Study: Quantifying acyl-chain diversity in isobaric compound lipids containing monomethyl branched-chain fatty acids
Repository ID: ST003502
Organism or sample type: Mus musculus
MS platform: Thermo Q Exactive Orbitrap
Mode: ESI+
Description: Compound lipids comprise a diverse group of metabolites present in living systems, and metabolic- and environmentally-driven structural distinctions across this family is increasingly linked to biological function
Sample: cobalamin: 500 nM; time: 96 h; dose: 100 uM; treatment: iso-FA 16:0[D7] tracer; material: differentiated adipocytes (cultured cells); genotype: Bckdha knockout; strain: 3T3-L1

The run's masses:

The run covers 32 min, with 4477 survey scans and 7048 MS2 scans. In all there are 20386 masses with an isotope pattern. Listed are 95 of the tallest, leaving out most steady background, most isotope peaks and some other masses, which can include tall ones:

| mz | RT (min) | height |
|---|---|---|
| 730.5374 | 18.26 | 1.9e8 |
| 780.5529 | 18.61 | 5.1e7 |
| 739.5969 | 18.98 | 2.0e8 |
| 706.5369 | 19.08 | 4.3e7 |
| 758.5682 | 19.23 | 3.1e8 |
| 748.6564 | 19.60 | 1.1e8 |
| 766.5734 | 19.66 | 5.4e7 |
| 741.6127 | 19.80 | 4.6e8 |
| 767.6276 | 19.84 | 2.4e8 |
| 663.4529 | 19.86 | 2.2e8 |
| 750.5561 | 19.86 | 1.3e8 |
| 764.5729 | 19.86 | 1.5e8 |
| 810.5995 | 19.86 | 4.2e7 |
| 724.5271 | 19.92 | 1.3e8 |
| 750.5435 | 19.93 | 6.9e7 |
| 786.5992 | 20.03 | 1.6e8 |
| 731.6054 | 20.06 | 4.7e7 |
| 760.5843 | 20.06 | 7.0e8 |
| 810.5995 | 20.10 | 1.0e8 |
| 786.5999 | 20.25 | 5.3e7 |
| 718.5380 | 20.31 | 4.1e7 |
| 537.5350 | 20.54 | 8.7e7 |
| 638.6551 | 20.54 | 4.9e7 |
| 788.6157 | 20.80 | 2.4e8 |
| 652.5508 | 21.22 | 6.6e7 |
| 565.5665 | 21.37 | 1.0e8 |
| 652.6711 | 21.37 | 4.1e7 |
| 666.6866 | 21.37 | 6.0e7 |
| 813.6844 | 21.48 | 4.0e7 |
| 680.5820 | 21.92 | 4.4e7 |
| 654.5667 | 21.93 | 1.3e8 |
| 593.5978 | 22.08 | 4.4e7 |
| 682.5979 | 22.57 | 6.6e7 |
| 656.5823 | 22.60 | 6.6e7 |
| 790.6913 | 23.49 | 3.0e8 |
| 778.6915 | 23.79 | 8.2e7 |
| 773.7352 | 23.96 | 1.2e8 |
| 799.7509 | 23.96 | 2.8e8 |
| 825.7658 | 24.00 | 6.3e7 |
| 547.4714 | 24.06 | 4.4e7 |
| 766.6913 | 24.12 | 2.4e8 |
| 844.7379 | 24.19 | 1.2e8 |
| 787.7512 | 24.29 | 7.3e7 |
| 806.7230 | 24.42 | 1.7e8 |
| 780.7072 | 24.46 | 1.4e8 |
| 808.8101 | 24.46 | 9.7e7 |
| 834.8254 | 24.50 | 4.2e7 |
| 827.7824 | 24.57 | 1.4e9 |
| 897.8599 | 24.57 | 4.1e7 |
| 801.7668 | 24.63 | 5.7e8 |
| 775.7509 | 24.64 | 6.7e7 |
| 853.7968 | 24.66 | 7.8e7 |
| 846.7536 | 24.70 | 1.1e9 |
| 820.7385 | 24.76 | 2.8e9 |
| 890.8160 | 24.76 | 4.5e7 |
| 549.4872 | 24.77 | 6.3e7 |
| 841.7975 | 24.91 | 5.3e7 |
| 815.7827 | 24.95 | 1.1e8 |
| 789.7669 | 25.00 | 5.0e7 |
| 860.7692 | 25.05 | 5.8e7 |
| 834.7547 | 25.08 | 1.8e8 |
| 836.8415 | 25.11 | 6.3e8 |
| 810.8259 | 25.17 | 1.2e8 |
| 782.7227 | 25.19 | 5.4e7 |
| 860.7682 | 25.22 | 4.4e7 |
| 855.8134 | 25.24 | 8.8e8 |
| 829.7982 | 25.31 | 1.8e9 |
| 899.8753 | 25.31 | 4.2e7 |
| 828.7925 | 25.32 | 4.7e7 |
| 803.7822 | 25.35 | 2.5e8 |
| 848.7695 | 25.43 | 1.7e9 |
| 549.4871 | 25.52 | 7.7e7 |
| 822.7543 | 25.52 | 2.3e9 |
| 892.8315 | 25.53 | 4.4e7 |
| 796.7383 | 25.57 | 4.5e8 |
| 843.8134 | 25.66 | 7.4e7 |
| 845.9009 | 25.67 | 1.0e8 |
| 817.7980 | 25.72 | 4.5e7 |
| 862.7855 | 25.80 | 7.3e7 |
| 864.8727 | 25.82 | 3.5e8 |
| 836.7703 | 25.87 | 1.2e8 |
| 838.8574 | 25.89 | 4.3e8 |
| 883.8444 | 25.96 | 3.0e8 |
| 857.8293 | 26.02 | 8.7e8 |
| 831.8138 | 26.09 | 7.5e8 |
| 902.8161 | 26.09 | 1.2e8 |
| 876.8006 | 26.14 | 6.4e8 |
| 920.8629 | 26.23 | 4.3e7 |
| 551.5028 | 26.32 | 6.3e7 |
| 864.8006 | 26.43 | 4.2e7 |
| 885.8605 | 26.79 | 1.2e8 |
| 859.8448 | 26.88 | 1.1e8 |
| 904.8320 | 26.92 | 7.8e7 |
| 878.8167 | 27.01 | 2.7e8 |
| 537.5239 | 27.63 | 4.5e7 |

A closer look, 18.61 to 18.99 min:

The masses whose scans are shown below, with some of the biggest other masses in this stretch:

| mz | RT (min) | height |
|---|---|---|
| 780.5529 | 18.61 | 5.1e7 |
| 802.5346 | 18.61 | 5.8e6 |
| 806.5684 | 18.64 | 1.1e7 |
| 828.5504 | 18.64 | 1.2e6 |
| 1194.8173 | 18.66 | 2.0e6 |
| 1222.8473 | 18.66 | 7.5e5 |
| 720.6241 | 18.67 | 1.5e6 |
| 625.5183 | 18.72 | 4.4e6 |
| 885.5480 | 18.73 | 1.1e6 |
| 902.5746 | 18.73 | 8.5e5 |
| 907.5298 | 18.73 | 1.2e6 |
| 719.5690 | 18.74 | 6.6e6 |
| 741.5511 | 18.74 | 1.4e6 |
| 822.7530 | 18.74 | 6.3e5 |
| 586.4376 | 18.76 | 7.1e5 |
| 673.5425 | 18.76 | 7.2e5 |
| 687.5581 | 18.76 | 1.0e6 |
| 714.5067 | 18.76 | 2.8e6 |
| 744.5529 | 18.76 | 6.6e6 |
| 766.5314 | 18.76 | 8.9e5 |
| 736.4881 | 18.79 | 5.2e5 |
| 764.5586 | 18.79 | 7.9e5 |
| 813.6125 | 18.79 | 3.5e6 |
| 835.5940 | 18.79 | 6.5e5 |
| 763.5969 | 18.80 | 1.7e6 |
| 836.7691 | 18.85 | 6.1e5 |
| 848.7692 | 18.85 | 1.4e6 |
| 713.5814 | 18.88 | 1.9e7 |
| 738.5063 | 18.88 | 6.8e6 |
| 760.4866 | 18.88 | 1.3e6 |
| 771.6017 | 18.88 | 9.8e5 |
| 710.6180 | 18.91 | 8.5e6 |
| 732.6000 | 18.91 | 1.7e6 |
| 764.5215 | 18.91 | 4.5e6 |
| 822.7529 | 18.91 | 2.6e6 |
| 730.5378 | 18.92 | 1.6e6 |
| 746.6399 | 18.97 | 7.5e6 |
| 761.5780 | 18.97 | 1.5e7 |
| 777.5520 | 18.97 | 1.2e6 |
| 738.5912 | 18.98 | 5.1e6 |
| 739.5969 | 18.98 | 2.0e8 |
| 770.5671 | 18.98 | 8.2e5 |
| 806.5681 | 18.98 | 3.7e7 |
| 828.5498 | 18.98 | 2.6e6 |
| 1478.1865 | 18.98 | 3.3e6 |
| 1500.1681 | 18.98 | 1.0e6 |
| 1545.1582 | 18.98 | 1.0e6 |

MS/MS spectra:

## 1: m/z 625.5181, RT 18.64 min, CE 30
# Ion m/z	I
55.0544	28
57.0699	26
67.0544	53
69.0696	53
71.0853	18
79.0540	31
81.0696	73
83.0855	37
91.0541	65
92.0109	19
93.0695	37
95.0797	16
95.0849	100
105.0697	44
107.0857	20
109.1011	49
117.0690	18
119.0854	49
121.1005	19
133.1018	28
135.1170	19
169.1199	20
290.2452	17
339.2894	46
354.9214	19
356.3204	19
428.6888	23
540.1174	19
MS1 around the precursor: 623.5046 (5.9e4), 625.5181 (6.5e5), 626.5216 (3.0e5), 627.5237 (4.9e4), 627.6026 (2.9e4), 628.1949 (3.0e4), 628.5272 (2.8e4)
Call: Likely formula C41H70O5 ([M+H-H2O]+, ion C41H69O4+). Confidence 0.88. Class: Glycerolipids.
Fragment ions:
- 339.2894 C21H39O3+
- 135.1170 C10H15+
- 133.1018 C10H13+
- 121.1005 C9H13+
- 119.0854 C9H11+
- 117.0690 C9H9+
- 109.1011 C8H13+
- 107.0857 C8H11+
- 105.0697 C8H9+
- 95.0849 C7H11+
- 93.0695 C7H9+
- 91.0541 C7H7+
- 83.0855 C6H11+
- 81.0696 C6H9+
- 79.0540 C6H7+
- 71.0853 C5H11+
- 69.0696 C5H9+
- 67.0544 C5H7+
- 57.0699 C4H9+
- 55.0544 C4H7+

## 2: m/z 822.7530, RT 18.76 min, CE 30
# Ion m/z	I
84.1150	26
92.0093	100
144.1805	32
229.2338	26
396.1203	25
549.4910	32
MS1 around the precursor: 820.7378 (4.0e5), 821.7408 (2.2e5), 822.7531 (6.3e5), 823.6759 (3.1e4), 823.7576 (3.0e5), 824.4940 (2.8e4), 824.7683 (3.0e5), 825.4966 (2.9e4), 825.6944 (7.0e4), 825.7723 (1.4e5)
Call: Likely formula C51H96O6 ([M+NH4]+, ion C51H100NO6+).

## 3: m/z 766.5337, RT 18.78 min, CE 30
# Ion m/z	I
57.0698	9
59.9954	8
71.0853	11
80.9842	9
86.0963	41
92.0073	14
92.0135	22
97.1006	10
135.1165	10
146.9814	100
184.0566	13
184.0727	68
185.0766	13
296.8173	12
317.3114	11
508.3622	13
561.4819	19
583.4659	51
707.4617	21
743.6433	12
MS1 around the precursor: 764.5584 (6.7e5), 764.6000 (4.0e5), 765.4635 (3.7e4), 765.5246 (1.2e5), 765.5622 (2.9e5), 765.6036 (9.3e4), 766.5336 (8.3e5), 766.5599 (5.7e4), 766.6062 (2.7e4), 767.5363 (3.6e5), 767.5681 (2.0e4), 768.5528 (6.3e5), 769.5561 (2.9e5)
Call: Ion formula probably C41H78NNaO8P+.
Fragment ions:
- 707.4617 C38H69NaO8P+ (loss of C3H9N)
- 561.4819 C34H66NaO4+
- 146.9814 C2H5NaO4P+
- 135.1165 C10H15+
- 97.1006 C7H13+
- 86.0963 C5H12N+
- 71.0853 C5H11+
- 57.0698 C4H9+

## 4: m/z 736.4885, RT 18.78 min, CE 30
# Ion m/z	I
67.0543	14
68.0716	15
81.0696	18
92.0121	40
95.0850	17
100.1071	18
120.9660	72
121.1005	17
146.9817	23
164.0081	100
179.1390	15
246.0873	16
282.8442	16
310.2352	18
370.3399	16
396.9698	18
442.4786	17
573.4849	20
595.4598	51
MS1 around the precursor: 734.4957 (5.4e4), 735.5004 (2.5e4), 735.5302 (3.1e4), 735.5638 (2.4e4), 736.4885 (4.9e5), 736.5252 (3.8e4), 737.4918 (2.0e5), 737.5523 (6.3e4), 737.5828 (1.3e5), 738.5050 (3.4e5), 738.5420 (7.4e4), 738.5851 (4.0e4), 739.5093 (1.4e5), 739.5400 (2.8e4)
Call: Likely formula C39H72NO8P ([M+Na]+, ion C39H72NNaO8P+). Confidence 1.00. Class: Glycerophospholipids.
Fragment ions:
- 310.2352 C16H33NNaO3+
- 164.0081 C2H8NNaO4P+
- 146.9817 C2H5NaO4P+
- 121.1005 C9H13+
- 95.0850 C7H11+
- 81.0696 C6H9+
- 67.0543 C5H7+

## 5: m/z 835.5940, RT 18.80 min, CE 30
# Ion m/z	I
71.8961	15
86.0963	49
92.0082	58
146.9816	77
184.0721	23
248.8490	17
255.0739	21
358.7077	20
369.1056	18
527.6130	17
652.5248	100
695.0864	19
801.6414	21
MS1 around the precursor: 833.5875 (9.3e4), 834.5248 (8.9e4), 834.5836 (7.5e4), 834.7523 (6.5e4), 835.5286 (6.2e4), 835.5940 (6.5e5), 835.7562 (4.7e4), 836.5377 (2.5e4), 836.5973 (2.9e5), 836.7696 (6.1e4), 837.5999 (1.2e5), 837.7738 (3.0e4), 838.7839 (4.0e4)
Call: Likely the lipid SM 42:7;O4 (C47H83N2O8P, [M+H]+).

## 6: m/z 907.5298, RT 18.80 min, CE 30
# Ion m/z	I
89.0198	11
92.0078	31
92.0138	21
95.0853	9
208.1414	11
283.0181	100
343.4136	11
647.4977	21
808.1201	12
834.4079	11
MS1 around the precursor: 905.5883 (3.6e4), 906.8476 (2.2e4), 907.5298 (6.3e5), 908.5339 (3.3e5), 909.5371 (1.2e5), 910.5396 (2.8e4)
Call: Likely the lipid PI 38:5 (C47H81O13P, [M+Na]+). Confidence 0.76.
Fragment ions:
- 283.0181 C6H13NaO9P+
- 95.0853 C7H11+

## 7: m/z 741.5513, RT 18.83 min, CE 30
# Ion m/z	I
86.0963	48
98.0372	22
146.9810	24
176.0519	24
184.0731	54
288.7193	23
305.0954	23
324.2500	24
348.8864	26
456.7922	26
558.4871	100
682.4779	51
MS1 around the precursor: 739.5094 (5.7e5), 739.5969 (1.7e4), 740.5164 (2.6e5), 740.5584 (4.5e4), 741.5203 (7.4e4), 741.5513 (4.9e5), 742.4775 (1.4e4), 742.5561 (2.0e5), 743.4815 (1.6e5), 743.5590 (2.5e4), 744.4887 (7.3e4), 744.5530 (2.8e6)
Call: Likely formula C39H79N2O7P ([M+Na]+, ion C39H79N2NaO7P+). Confidence 0.92. Class: Sphingolipids.
Fragment ions:
- 682.4779 C36H70NNaO7P+ (loss of C3H9N)
- 558.4871 C36H64NO3+
- 324.2500 C17H35NNaO3+
- 146.9810 C2H5NaO4P+
- 86.0963 C5H12N+

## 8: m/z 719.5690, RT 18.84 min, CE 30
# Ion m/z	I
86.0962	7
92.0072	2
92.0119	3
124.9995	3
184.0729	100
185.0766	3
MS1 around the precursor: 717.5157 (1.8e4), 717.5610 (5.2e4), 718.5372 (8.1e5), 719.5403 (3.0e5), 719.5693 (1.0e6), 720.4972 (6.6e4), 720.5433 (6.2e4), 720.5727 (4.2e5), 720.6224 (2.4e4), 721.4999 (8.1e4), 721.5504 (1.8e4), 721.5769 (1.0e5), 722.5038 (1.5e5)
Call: Comes out with scan 7, and together they fit one molecule, C39H79N2O7P, as [M+Na]+ there and [M+H]+ here. That would make the ion C39H80N2O7P+.
Fragment ions:
- 184.0729 C5H15NO4P+
- 86.0962 C5H12N+

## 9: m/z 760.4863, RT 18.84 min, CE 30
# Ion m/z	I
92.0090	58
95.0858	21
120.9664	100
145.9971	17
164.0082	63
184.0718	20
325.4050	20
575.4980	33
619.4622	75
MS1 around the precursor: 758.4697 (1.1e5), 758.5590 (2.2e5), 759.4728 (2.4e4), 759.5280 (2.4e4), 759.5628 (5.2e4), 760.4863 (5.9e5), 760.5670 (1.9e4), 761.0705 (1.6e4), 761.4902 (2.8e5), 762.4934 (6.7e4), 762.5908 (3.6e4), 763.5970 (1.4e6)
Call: The ion is C41H72NNaO8P+. Confidence 0.96. Class: Glycerophospholipids.
Fragment ions:
- 575.4980 C35H68NaO4+
- 164.0082 C2H8NNaO4P+
- 145.9971 C2H6NNaO3P+
- 95.0858 C7H11+

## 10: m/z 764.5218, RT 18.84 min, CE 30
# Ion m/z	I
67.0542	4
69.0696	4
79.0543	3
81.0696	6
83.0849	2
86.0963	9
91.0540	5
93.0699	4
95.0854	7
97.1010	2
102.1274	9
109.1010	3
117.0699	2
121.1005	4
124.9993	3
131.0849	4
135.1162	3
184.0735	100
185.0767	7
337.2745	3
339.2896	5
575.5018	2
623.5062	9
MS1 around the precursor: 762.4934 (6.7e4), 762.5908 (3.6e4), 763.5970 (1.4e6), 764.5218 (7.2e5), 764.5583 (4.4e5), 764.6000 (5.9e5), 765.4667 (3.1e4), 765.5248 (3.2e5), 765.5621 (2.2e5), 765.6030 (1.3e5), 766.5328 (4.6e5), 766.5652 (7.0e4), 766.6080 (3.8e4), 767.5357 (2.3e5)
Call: The ion is C43H75NO8P+. Confidence 1.00. Class: Glycerophospholipids.
Fragment ions:
- 339.2896 C21H39O3+
- 184.0735 C5H15NO4P+
- 121.1005 C9H13+
- 102.1274 C6H16N+
- 95.0854 C7H11+
- 91.0540 C7H7+
- 86.0963 C5H12N+
- 81.0696 C6H9+
- 67.0542 C5H7+

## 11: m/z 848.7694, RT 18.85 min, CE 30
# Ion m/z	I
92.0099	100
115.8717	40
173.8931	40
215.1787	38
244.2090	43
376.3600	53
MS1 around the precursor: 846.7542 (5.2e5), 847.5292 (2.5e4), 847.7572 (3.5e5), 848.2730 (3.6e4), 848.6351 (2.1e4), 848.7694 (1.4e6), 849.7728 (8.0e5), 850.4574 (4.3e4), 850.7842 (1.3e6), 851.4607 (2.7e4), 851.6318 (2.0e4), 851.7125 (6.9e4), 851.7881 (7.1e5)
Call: Ion formula probably C53H102NO6+.

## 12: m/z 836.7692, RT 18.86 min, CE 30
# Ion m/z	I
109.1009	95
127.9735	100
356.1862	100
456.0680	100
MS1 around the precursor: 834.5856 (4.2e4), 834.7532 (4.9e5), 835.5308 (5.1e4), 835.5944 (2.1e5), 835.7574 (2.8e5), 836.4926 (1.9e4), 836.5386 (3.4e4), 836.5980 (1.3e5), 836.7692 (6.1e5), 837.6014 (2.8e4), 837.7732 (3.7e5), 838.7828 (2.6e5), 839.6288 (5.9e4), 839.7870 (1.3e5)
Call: Ion formula probably C52H102NO6+.

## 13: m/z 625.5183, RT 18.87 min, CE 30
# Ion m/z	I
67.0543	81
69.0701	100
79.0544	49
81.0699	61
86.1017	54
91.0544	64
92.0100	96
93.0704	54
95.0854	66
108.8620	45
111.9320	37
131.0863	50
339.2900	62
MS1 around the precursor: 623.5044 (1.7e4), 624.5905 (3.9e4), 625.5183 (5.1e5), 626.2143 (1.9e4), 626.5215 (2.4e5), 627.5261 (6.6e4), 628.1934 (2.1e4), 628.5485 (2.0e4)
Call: Ion formula probably C41H69O4+. Confidence 0.51.
Fragment ions:
- 339.2900 C21H39O3+
- 95.0854 C7H11+
- 93.0704 C7H9+
- 91.0544 C7H7+
- 81.0699 C6H9+
- 79.0544 C6H7+
- 69.0701 C5H9+
- 67.0543 C5H7+

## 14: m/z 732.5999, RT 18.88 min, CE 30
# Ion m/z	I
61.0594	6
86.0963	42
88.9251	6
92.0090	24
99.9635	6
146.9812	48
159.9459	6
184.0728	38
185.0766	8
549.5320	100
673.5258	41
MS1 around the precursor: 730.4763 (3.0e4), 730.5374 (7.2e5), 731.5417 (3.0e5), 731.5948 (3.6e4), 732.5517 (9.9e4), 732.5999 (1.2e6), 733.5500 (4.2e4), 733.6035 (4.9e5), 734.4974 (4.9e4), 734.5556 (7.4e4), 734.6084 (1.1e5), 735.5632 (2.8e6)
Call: Ion formula probably C40H83N3O6P+. This ion alone may not settle the call. Confidence 0.70.
Fragment ions:
- 673.5258 C37H74N2O6P+ (loss of C3H9N)
- 549.5320 C35H69N2O2+
- 184.0728 C5H15NO4P+
- 86.0963 C5H12N+

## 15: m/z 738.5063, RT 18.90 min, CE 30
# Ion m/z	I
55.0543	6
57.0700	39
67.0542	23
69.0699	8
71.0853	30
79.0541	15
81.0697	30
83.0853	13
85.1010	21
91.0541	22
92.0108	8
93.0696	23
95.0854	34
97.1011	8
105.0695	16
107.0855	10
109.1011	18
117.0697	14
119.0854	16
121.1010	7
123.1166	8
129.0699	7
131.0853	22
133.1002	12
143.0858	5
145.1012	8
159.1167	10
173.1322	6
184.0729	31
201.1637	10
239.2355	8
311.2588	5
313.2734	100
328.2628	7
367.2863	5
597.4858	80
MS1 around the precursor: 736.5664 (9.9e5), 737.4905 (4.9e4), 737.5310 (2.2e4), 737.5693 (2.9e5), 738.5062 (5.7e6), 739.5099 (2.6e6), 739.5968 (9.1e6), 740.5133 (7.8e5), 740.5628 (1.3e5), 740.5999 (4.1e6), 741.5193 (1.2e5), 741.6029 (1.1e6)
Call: The ion is C41H73NO8P+. Confidence 1.00. Class: Glycerophospholipids.
Fragment ions:
- 597.4858 C39H65O4+
- 328.2628 C22H34NO+
- 313.2734 C19H37O3+
- 239.2355 C16H31O+
- 201.1637 C15H21+
- 184.0729 C5H15NO4P+
- 173.1322 C13H17+
- 159.1167 C12H15+
- 145.1012 C11H13+
- 143.0858 C11H11+
- 133.1002 C10H13+
- 131.0853 C10H11+
- 129.0699 C10H9+
- 123.1166 C9H15+
- 121.1010 C9H13+
- 119.0854 C9H11+
- 117.0697 C9H9+
- 109.1011 C8H13+
- 107.0855 C8H11+
- 105.0695 C8H9+
- 97.1011 C7H13+
- 95.0854 C7H11+
- 93.0696 C7H9+
- 91.0541 C7H7+
- 85.1010 C6H13+
- 83.0853 C6H11+
- 81.0697 C6H9+
- 79.0541 C6H7+
- 71.0853 C5H11+
- 69.0699 C5H9+
- 67.0542 C5H7+
- 57.0700 C4H9+
- 55.0543 C4H7+

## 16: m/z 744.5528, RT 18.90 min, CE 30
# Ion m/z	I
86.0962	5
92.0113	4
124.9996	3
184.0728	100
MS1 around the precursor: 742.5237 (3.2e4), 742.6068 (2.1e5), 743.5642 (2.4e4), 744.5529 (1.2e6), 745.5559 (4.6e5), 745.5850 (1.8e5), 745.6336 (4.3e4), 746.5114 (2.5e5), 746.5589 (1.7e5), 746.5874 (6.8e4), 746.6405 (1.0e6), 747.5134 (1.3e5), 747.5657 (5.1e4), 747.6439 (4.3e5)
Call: The ion is C41H79NO8P+. Confidence 1.00. Class: Glycerophospholipids.
Fragment ions:
- 184.0728 C5H15NO4P+
- 86.0962 C5H12N+

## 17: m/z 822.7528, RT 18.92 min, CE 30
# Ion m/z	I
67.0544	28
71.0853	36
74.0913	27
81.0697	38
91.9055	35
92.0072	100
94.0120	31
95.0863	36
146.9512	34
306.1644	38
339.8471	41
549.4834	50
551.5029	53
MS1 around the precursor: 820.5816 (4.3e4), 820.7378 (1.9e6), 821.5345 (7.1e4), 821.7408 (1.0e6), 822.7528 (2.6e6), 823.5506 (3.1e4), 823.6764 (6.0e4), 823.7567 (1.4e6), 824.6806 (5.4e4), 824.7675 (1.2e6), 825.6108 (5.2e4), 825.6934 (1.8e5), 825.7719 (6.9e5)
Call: Lipid: TG 48:1 (C51H96O6, [M+NH4]+).
Fragment ions:
- 551.5029 C35H67O4+
- 81.0697 C6H9+
- 71.0853 C5H11+
- 67.0544 C5H7+

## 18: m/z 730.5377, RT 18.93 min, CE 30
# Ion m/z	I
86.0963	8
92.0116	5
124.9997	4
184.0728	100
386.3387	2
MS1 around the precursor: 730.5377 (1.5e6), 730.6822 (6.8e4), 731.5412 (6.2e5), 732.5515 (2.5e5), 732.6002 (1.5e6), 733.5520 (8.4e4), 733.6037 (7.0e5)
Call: [M+H]+ of PC 32:2, C40H76NO8P (rule-based lipid annotation).
Fragment ions:
- 184.0728 C5H15NO4P+
- 124.9997 C2H6O4P+
- 86.0963 C5H12N+

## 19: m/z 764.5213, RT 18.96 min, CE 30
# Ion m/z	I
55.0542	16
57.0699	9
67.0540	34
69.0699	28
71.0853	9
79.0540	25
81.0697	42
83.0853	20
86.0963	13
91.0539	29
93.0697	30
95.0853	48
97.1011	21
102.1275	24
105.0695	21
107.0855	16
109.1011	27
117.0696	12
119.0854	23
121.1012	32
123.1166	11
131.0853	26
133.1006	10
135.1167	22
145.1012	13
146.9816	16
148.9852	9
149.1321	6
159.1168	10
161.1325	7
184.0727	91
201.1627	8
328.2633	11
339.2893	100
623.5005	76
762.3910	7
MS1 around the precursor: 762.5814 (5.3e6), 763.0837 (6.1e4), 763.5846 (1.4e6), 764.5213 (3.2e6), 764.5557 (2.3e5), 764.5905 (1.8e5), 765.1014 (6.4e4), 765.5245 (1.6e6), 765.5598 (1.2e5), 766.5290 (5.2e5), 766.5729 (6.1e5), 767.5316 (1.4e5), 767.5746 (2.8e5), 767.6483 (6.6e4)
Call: The ion is C43H75NO8P+. Confidence 1.00. Class: Glycerophospholipids.
Fragment ions:
- 339.2893 C21H39O3+
- 328.2633 C22H34NO+
- 201.1627 C15H21+
- 184.0727 C5H15NO4P+
- 161.1325 C12H17+
- 159.1168 C12H15+
- 149.1321 C11H17+
- 145.1012 C11H13+
- 135.1167 C10H15+
- 133.1006 C10H13+
- 131.0853 C10H11+
- 123.1166 C9H15+
- 121.1012 C9H13+
- 119.0854 C9H11+
- 117.0696 C9H9+
- 109.1011 C8H13+
- 107.0855 C8H11+
- 105.0695 C8H9+
- 102.1275 C6H16N+
- 97.1011 C7H13+
- 95.0853 C7H11+
- 93.0697 C7H9+
- 91.0539 C7H7+
- 86.0963 C5H12N+
- 83.0853 C6H11+
- 81.0697 C6H9+
- 79.0540 C6H7+
- 71.0853 C5H11+
- 69.0699 C5H9+
- 67.0540 C5H7+
- 57.0699 C4H9+
- 55.0542 C4H7+

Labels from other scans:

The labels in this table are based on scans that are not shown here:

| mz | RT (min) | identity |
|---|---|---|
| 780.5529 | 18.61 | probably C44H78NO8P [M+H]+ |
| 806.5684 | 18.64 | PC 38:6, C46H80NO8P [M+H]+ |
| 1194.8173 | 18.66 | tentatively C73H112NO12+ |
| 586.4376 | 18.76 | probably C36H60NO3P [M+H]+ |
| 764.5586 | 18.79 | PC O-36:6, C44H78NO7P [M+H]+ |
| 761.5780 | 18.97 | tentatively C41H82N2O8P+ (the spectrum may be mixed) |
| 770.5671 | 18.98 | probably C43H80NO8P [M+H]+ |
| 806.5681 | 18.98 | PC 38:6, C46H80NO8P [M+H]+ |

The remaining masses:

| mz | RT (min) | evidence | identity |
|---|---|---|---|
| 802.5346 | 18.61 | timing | probably [M+Na]+ of the molecule that gives 780.5529 (C44H78NO8P) |
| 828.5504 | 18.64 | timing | probably [M+Na]+ of the molecule that gives 806.5684 (PC 38:6) |
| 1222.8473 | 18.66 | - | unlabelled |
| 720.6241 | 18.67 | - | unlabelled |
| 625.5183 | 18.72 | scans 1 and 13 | probably C41H70O5 [M+H-H2O]+ |
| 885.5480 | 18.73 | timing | probably [M+H]+ of the molecule that gives 907.5298 (likely PI 38:5) |
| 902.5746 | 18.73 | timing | probably [M+NH4]+ of the molecule that gives 907.5298 (likely PI 38:5) |
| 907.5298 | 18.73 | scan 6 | likely PI 38:5, C47H81O13P [M+Na]+ |
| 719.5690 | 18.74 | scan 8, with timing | probably [M+H]+ of the molecule that gives 741.5511 (C39H79N2O7P) |
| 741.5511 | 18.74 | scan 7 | probably C39H79N2O7P [M+Na]+ |
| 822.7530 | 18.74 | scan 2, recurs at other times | probably C51H96O6 [M+NH4]+ (perhaps background, or a peak's tail) |
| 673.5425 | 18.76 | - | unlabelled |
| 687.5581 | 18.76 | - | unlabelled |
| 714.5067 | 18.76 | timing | probably [M+H]+ of the molecule that gives 736.4881 (C39H72NO8P) |
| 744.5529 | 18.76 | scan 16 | C41H79NO8P+ |
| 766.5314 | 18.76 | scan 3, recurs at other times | tentatively C41H78NNaO8P+ (perhaps background, or a peak's tail) |
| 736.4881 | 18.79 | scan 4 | probably C39H72NO8P [M+Na]+ |
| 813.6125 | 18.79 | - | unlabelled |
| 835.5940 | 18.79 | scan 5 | likely SM 42:7;O4, C47H83N2O8P [M+H]+ |
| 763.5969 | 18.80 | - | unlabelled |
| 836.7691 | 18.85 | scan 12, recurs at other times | tentatively C52H102NO6+ (perhaps background, or a peak's tail) |
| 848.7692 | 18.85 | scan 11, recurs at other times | tentatively C53H102NO6+ (perhaps background, or a peak's tail) |
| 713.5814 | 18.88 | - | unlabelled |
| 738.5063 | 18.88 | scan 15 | C41H73NO8P+ |
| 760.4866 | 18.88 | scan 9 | C41H72NNaO8P+ |
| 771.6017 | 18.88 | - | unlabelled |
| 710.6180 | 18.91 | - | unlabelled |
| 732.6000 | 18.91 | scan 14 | tentatively C40H83N3O6P+ |
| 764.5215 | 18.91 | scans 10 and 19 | C43H75NO8P+ |
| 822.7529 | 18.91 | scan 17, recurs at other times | TG 48:1, C51H96O6 [M+NH4]+ (perhaps background, or a peak's tail) |
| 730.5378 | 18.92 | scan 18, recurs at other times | PC 32:2, C40H76NO8P [M+H]+ (perhaps background, or a peak's tail) |
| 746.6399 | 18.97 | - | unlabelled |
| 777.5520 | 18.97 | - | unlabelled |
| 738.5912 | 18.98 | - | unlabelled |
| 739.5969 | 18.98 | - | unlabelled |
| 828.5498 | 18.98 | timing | probably [M+Na]+ of the molecule that gives 806.5681 (PC 38:6) |
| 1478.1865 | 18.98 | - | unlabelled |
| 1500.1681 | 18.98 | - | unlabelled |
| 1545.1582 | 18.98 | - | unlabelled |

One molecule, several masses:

- At 18.61 min, 2 masses probably come from one molecule, C44H78NO8P: 780.5529 [M+H]+ and 802.5346 [M+Na]+.
- At 18.64 min, 2 masses probably come from one molecule, PC 38:6 (C46H80NO8P): 806.5684 [M+H]+ and 828.5504 [M+Na]+.
- At 18.73 min, 3 masses probably come from one molecule, likely PI 38:5 (C47H81O13P): 907.5298 [M+Na]+, 885.5480 [M+H]+ and 902.5746 [M+NH4]+.
- At 18.74 min, 2 masses probably come from one molecule, C39H79N2O7P: 741.5511 [M+Na]+ and 719.5690 [M+H]+.
- At 18.79 min, 2 masses probably come from one molecule, C39H72NO8P: 736.4881 [M+Na]+ and 714.5067 [M+H]+.
- At 18.98 min, 2 masses probably come from one molecule, PC 38:6 (C46H80NO8P): 806.5681 [M+H]+ and 828.5498 [M+Na]+.